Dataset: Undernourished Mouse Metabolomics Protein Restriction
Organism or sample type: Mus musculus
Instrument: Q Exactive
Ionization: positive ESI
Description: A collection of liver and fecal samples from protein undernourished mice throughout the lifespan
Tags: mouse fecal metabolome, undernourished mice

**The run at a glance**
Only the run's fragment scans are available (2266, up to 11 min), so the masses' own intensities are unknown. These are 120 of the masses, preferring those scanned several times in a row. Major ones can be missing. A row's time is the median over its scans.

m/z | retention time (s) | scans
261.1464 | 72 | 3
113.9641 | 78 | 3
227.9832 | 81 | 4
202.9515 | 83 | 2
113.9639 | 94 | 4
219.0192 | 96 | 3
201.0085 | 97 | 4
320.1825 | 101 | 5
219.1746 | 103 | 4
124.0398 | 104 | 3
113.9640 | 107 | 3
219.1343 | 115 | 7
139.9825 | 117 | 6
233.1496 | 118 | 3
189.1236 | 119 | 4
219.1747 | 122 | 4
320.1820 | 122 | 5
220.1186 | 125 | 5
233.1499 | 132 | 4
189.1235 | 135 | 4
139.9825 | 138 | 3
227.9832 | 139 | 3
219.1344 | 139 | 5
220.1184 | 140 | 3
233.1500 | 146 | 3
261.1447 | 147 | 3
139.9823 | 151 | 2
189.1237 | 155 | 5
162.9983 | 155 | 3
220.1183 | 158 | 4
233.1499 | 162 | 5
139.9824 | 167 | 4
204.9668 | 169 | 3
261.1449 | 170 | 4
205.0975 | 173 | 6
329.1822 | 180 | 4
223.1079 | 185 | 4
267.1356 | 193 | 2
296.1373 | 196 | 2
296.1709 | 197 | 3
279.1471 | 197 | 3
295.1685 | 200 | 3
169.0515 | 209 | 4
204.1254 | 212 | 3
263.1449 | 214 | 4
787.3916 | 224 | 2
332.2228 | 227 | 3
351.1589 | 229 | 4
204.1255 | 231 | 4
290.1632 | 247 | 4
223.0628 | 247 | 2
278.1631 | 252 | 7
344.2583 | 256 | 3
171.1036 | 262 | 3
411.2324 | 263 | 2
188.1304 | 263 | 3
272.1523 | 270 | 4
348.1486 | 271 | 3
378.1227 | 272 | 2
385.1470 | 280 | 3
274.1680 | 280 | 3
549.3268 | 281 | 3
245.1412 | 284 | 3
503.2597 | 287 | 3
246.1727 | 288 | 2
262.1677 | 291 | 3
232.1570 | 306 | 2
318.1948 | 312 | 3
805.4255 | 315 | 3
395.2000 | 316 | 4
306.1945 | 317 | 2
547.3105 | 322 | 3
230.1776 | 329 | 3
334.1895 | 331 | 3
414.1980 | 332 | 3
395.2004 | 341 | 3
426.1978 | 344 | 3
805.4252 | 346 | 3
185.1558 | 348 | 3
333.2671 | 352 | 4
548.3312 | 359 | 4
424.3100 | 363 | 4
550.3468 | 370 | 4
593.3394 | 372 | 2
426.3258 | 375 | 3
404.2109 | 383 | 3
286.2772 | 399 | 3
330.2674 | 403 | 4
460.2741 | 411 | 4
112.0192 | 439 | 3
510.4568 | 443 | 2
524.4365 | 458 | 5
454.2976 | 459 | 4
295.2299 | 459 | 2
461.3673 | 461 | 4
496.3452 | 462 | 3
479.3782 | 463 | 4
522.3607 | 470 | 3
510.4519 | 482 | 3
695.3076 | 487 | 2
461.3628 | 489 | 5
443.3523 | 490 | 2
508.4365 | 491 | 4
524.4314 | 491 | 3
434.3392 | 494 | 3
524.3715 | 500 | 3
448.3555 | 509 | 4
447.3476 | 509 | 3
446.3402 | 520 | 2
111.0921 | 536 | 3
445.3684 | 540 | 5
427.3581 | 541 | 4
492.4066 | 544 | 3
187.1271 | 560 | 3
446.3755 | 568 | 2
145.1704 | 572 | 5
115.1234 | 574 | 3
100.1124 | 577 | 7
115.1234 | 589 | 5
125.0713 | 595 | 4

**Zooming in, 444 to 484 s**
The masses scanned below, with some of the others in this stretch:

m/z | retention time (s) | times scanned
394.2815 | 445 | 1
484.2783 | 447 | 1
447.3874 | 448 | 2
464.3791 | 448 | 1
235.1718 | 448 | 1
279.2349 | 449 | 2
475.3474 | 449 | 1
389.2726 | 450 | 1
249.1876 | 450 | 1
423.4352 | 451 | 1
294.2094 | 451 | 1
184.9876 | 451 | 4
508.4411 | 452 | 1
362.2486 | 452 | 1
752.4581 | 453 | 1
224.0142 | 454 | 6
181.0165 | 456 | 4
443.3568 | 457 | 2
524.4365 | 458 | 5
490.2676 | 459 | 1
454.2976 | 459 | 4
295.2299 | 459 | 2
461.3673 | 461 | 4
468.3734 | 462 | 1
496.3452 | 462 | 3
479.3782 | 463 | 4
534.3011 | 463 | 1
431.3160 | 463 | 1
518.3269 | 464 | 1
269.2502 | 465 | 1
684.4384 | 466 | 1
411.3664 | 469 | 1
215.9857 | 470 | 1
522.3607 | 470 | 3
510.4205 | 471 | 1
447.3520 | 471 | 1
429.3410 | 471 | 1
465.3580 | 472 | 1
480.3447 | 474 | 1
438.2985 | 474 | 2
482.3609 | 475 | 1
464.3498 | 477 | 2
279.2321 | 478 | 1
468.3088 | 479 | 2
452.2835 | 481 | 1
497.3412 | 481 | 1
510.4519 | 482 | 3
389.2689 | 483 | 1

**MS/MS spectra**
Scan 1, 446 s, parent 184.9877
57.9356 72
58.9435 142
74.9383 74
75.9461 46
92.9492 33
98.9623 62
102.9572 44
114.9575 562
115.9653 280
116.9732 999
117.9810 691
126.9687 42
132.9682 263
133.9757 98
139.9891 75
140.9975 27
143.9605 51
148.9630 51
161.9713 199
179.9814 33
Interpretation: Likely inorganic or metal-containing ion. (p = 0.80)

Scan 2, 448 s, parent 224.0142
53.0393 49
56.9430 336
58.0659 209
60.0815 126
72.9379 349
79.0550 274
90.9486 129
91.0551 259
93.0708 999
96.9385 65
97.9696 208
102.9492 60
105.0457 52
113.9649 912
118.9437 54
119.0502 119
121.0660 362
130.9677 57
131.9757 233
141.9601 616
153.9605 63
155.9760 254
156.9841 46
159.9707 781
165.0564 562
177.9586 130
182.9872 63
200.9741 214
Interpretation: Likely inorganic or metal-containing ion. (p = 0.80)

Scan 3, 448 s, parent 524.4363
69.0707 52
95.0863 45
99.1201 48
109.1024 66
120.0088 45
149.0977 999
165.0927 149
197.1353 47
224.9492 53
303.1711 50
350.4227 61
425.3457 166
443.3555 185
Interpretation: Ion formula C31H58NO5+; adduct and structure open. A better scan would help confirm this. (p = 0.90).
Fragment ions:
443.3555: C29H47O3+
425.3457: C29H45O2+
197.1353: C15H17+
165.0927: C10H13O2+
149.0977: C10H13O+
109.1024: C8H13+
95.0863: C7H11+
69.0707: C5H9+

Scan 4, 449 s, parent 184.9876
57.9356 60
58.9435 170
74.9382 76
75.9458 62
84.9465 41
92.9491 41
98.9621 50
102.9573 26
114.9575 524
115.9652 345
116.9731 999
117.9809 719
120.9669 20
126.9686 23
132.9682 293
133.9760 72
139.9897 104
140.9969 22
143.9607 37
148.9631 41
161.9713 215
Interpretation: Likely inorganic or metal-containing ion. (p = 0.80)

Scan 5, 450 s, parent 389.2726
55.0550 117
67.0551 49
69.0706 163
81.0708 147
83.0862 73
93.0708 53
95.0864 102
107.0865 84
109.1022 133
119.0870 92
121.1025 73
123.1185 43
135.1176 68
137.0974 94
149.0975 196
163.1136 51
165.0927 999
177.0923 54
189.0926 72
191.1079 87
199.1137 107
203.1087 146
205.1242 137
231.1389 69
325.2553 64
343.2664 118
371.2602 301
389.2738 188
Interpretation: Likely formula C24H36O4 ([M+H]+, ion C24H37O4+). A better scan would help confirm this. (p = 0.82).
Fragment ions:
389.2738: precursor
371.2602: C24H35O3+ (H2O lost)
343.2664: C23H35O2+ (CH2O2 lost)
325.2553: C23H33O+ (CH2O2 + H2O lost)
231.1389: C15H19O2+ (C9H18O2 lost)
205.1242: C13H17O2+ (C11H20O2 lost)
203.1087: C13H15O2+ (C11H22O2 lost)
199.1137: C14H15O+ (C10H22O3 lost)
191.1079: C12H15O2+ (C12H22O2 lost)
189.0926: C12H13O2+
177.0923: C11H13O2+
165.0927: C10H13O2+
163.1136: C11H15O+
149.0975: C10H13O+
137.0974: C9H13O+
135.1176: C10H15+
123.1185: C9H15+
121.1025: C9H13+
119.0870: C9H11+
109.1022: C8H13+
107.0865: C8H11+
95.0864: C7H11+
93.0708: C7H9+
83.0862: C6H11+
81.0708: C6H9+
69.0706: C5H9+
67.0551: C5H7+
55.0550: C4H7+
Possible structures for C24H36O4 [M+H]+ (probability):
CC(=CCCC(C)CCCC1(C)CCc2c(C)c(O)c(C)c(C)c2O1)C(=O)O (in silico) 0.13
none of these 0.87

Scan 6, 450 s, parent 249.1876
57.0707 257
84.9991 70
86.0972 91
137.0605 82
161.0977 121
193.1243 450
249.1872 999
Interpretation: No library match. No confident formula. Neutral losses: C4H8 to 193.1243. Small ions: 86.0972 C5H12N+, 57.0707 C4H9+.

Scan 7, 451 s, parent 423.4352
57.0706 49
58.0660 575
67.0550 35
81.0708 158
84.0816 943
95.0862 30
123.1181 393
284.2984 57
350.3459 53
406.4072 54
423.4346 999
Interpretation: Tentatively N-(2,2,6,6-tetramethylpiperidin-4-yl)octadecanamide, CCCCCCCCCCCCCCCCCC(=O)NC1CC(C)(C)NC(C)(C)C1 or a related isomer (C27H54N2O, [M+H]+). (p = 0.66). Class: Fatty Acyls. A better scan would help confirm this.
Fragment ions:
423.4346: precursor
406.4072: C27H52NO+ (NH3 lost)
350.3459: C23H44NO+ (C4H11N lost)
284.2984: C18H38NO+ (C9H17N lost)
123.1181: C9H15+
84.0816: C5H10N+
81.0708: C6H9+
58.0660: C3H8N+
57.0706: C4H9+

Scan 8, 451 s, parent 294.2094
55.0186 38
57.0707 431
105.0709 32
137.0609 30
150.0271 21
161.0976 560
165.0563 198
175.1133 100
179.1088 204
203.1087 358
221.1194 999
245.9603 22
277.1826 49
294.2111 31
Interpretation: Ion formula C17H28NO3+; adduct and structure open. A better scan would help confirm this. (p = 0.90).
Fragment ions:
277.1826: C17H25O3+ (NH3 lost)
221.1194: C13H17O3+ (C4H11N lost)
179.1088: C11H15O2+ (C6H13NO lost)
175.1133: C12H15O+ (C5H13NO2 lost)
165.0563: C9H9O3+ (C8H19N lost)
161.0976: C11H13O+ (C6H15NO2 lost)
57.0707: C4H9+

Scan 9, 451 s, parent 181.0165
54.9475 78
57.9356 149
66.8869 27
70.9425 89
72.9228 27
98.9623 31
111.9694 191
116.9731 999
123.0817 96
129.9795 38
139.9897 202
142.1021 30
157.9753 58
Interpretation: Likely inorganic or metal-containing ion. (p = 0.80)

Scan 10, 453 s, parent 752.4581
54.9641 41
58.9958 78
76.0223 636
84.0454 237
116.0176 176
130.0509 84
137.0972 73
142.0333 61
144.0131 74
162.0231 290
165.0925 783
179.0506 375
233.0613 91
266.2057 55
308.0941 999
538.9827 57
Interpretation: Likely formula C39H65N3O9S ([M+H]+, ion C39H66N3O9S+). (p = 0.83).
Fragment ions:
266.2057: C11H28N3O4+
165.0925: C10H13O2+
162.0231: C5H8NO3S+
137.0972: C9H13O+
130.0509: C5H8NO3+
116.0176: C4H6NOS+
84.0454: C4H6NO+
76.0223: C2H6NS+
58.9958: C2H3S+

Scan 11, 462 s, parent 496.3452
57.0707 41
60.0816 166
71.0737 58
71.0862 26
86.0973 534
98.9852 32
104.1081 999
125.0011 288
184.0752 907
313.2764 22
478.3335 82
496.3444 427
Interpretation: Ion formula C24H51NO7P+; adduct and structure open. (p = 1.00). Class: Glycerophospholipids.
Fragment ions:
496.3444: precursor
478.3335: C24H49NO6P+ (H2O lost)
125.0011: C2H6O4P+
104.1081: C5H14NO+
86.0973: C5H12N+
60.0816: C3H10N+
57.0707: C4H9+

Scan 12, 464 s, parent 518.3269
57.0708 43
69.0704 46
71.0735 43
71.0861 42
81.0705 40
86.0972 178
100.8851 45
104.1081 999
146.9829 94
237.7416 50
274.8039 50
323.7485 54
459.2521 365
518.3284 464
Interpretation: Tentatively the lipid LPC 16:0 (C24H50NO7P, [M+Na]+). A better scan would help confirm this. (p = 0.59).
Fragment ions:
518.3284: precursor
459.2521: C21H41NaO7P+ (C3H9N lost)
104.1081: C5H14NO+
86.0972: C5H12N+
71.0861: C5H11+
69.0704: C5H9+
57.0708: C4H9+

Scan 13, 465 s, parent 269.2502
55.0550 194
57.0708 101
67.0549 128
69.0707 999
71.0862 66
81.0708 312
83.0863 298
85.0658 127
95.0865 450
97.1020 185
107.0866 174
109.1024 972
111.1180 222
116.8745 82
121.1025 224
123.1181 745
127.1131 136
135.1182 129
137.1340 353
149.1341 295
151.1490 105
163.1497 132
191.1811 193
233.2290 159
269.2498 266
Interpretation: Formula C17H32O2 ([M+H]+), rings plus double bonds: 2. No structure assigned.
Fragment ions:
269.2498: precursor
233.2290: C17H29+ (2 H2O lost)
191.1811: C14H23+
151.1490: C11H19+ (C6H14O2 lost)
137.1340: C10H17+ (C7H16O2 lost)
135.1182: C10H15+
127.1131: C8H15O+ (C9H18O lost)
123.1181: C9H15+ (C8H18O2 lost)
121.1025: C9H13+
111.1180: C8H15+ (C9H18O2 lost)
109.1024: C8H13+ (C9H20O2 lost)
107.0866: C8H11+
97.1020: C7H13+ (C10H20O2 lost)
95.0865: C7H11+ (C10H22O2 lost)
85.0658: C5H9O+ (C12H24O lost)
83.0863: C6H11+ (C11H22O2 lost)
81.0708: C6H9+ (C11H24O2 lost)
71.0862: C5H11+ (C12H22O2 lost)
69.0707: C5H9+
67.0549: C5H7+
57.0708: C4H9+
55.0550: C4H7+

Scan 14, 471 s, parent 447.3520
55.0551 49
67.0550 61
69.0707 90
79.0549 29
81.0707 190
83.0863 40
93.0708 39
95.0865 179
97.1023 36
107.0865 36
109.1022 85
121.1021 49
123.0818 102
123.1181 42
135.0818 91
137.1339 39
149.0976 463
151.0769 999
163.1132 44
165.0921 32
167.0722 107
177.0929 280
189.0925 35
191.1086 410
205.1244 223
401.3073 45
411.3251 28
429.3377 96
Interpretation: Tentatively 13'-Carboxy-gamma-tocopherol, Cc1c(O)cc2c(c1C)OC(C)(CCCC(C)CCCC(C)CCCC(C)C(=O)O)CC2 or a related isomer (C28H46O4, [M+H]+). (p = 0.57).
Fragment ions:
429.3377: C28H45O3+ (H2O lost)
401.3073: C26H41O3+ (C2H6O lost)
205.1244: C13H17O2+
191.1086: C12H15O2+
177.0929: C11H13O2+
167.0722: C9H11O3+
163.1132: C11H15O+
151.0769: C9H11O2+
149.0976: C10H13O+
135.0818: C9H11O+
123.1181: C9H15+
123.0818: C8H11O+
121.1021: C9H13+
109.1022: C8H13+
95.0865: C7H11+
83.0863: C6H11+
81.0707: C6H9+
69.0707: C5H9+
67.0550: C5H7+
55.0551: C4H7+

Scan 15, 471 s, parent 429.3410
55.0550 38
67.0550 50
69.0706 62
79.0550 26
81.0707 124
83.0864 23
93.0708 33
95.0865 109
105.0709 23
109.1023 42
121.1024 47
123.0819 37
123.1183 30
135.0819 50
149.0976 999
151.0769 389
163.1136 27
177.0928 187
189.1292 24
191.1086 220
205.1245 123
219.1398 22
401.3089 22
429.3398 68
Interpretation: Elutes with scan 14, and the two masses fit one molecule, C28H46O4, as [M+H]+ there and [M+H-H2O]+ here. That would make the ion C28H45O3+.
Fragment ions:
429.3398: precursor
205.1245: C13H17O2+
191.1086: C12H15O2+
177.0928: C11H13O2+
151.0769: C9H11O2+
149.0976: C10H13O+
135.0819: C9H11O+
121.1024: C9H13+
109.1023: C8H13+
95.0865: C7H11+
81.0707: C6H9+
69.0706: C5H9+
67.0550: C5H7+
Possible structures (probability):
13'-Carboxy-gamma-tocopherol, Cc1c(O)cc2c(c1C)OC(C)(CCCC(C)CCCC(C)CCCC(C)C(=O)O)CC2 as [M+H-H2O]+ 0.13
CC(C)=CCCC(C)=CCCC(C)=CCCC(C)(O)CCc1cc(O)c(C)c(C)c1O as [M+H]+ 0.04
CC(C)=CCCC(C)=CCCC(C)=CCCC(C)(O)CCc1c(C)c(O)cc(C)c1O as [M+H]+ 0.04
none of these 0.79

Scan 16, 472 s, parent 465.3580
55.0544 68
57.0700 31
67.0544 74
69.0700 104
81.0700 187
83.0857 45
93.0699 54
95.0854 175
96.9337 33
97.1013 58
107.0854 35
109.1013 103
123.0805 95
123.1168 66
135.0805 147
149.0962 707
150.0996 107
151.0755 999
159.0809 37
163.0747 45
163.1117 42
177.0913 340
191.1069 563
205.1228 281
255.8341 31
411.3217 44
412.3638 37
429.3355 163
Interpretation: Likely formula C28H48O5 ([M+H]+, ion C28H49O5+). (p = 0.92). Class: Prenol lipids.
Fragment ions:
429.3355: C28H45O3+ (2 H2O lost)
205.1228: C13H17O2+
191.1069: C12H15O2+
177.0913: C11H13O2+
163.1117: C11H15O+
163.0747: C10H11O2+
151.0755: C9H11O2+
149.0962: C10H13O+
135.0805: C9H11O+
123.1168: C9H15+
123.0805: C8H11O+
109.1013: C8H13+
97.1013: C7H13+
95.0854: C7H11+
93.0699: C7H9+
83.0857: C6H11+
81.0700: C6H9+
69.0700: C5H9+
67.0544: C5H7+
55.0544: C4H7+
Possible structures for C28H48O5 [M+H]+ (probability):
Cc1c(O)cc2c(c1C)OC(C)(CCCC(C)CCCC(C)(O)CCC(O)C(C)(C)O)CC2 (in silico) 0.13
Cc1cc(O)c(C)c(CCC(C)(O)CCCC(C)CCCC(C)CCCC(C)C(=O)O)c1O (in silico) 0.03
none of these 0.84

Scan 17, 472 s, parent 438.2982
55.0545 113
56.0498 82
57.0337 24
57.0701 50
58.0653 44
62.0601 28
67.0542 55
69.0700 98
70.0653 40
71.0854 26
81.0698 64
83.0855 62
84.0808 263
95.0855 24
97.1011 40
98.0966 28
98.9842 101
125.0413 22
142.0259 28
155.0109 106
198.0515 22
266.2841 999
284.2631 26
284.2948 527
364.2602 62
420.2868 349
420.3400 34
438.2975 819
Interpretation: Tentative: LPE O-16:1 (C21H44NO6P, [M+H]+). Compound class: ether lysophosphatidylethanolamine.
Fragment ions:
438.2975: precursor
420.2868: C21H43NO5P+ (H2O lost)
364.2602: C18H39NO4P+ (C3H6O2 lost)
284.2948: C18H38NO+ (C3H7O5P lost)
266.2841: C18H36N+ (C3H9O6P lost)
198.0515: C5H13NO5P+
155.0109: C3H8O5P+
142.0259: C2H9NO4P+
98.9842: H4O4P+
98.0966: C6H12N+
97.1011: C7H13+
95.0855: C7H11+
84.0808: C5H10N+
83.0855: C6H11+
81.0698: C6H9+

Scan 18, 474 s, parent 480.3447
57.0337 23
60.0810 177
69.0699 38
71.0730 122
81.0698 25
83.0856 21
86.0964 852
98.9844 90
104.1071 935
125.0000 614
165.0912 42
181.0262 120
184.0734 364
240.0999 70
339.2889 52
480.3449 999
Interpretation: Ion formula C24H51NO6P+; adduct and structure open. (p = 1.00). Class: Glycerophospholipids.
Fragment ions:
480.3449: precursor
339.2889: C21H39O3+
184.0734: C5H15NO4P+
181.0262: C5H10O5P+
165.0912: C10H13O2+
125.0000: C2H6O4P+
104.1071: C5H14NO+
98.9844: H4O4P+
86.0964: C5H12N+
69.0699: C5H9+
60.0810: C3H10N+

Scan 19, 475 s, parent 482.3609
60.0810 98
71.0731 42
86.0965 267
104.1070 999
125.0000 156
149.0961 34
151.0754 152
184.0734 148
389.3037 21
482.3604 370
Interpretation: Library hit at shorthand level: LPC O-16:0 | C24H52NO6P | [M+H]+. Branching and the place of the chain on the backbone are not determined. (ether lysophosphatidylcholine).
Fragment ions:
482.3604: precursor
184.0734: C5H15NO4P+
125.0000: C2H6O4P+
104.1070: C5H14NO+
86.0965: C5H12N+
60.0810: C3H10N+

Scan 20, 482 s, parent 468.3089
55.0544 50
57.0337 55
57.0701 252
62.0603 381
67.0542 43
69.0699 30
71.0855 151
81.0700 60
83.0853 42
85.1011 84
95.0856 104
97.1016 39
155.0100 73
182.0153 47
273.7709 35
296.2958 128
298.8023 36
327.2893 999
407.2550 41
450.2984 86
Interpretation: [M+H]+ of LPE 17:0, C22H46NO7P (rule-based lipid annotation). Branching and the place of the chain on the backbone are not determined.
Fragment ions:
450.2984: C22H45NO6P+ (H2O lost)
407.2550: C20H40O6P+ (C2H7NO lost)
327.2893: C20H39O3+ (C2H8NO4P lost)
296.2958: C19H38NO+ (C3H9O6P lost)
155.0100: C3H8O5P+
95.0856: C7H11+
85.1011: C6H13+
83.0853: C6H11+
81.0700: C6H9+
71.0855: C5H11+
67.0542: C5H7+
62.0603: C2H8NO+
57.0701: C4H9+
57.0337: C3H5O+
55.0544: C4H7+

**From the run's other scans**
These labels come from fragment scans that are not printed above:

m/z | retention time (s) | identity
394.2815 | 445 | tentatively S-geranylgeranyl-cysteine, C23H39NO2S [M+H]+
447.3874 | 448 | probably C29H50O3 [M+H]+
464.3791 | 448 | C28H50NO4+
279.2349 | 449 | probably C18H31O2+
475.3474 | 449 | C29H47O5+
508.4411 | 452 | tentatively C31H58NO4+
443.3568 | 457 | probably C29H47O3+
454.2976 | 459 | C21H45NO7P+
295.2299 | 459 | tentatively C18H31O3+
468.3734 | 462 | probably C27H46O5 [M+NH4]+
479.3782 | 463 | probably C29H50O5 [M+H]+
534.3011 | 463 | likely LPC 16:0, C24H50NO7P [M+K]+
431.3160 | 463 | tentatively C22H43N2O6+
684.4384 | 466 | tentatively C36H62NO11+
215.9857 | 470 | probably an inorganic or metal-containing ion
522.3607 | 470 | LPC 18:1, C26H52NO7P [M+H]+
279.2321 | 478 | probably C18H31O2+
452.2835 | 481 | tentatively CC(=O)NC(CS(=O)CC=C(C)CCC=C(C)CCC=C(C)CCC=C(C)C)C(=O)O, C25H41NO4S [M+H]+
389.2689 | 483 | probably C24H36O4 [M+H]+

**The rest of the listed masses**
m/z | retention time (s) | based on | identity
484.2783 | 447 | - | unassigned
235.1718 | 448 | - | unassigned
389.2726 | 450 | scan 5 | probably C24H36O4 [M+H]+
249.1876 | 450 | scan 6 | unassigned
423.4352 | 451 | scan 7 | tentatively N-(2,2,6,6-tetramethylpiperidin-4-yl)octadecanamide or an isomer, C27H54N2O [M+H]+, usually a lab contaminant
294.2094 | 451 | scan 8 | probably C17H28NO3+
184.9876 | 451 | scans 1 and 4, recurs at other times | probably an inorganic or metal-containing ion (perhaps background, or a peak's tail)
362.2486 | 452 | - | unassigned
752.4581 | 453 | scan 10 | probably C39H65N3O9S [M+H]+
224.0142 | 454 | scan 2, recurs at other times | probably an inorganic or metal-containing ion (perhaps background, or a peak's tail)
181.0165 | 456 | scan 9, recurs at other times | probably an inorganic or metal-containing ion (perhaps background, or a peak's tail)
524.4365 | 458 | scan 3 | probably C31H58NO5+
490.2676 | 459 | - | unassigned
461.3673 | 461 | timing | probably [M+H-H2O]+ of the molecule that gives 479.3782 (C29H50O5)
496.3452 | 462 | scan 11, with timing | probably [M+H]+ of the molecule that gives 534.3011 (likely LPC 16:0)
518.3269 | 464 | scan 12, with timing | probably [M+Na]+ of the molecule that gives 534.3011 (likely LPC 16:0)
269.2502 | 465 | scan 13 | probably C17H32O2 [M+H]+
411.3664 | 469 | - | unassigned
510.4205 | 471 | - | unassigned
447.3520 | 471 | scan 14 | tentatively 13'-Carboxy-gamma-tocopherol or an isomer, C28H46O4 [M+H]+
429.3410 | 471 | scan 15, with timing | probably [M+H-H2O]+ of the molecule that gives 447.3520 (tentatively 13'-Carboxy-gamma-tocopherol or an isomer)
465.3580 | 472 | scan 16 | probably C28H48O5 [M+H]+
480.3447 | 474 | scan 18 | C24H51NO6P+
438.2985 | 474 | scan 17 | tentatively LPE O-16:1 or an isomer, C21H44NO6P [M+H]+
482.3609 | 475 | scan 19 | putatively LPC O-16:0, C24H52NO6P [M+H]+
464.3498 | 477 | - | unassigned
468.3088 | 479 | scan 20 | LPE 17:0, C22H46NO7P [M+H]+
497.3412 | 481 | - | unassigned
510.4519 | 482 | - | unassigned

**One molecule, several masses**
- At 463 s, 2 masses probably come from one molecule, C29H50O5: 479.3782 [M+H]+ and 461.3673 [M+H-H2O]+.
- At 463 s, 3 masses probably come from one molecule, likely LPC 16:0 (C24H50NO7P): 534.3011 [M+K]+, 496.3452 [M+H]+ and 518.3269 [M+Na]+.
- At 471 s, 2 masses probably come from one molecule, tentatively 13'-Carboxy-gamma-tocopherol or an isomer (C28H46O4): 447.3520 [M+H]+ and 429.3410 [M+H-H2O]+.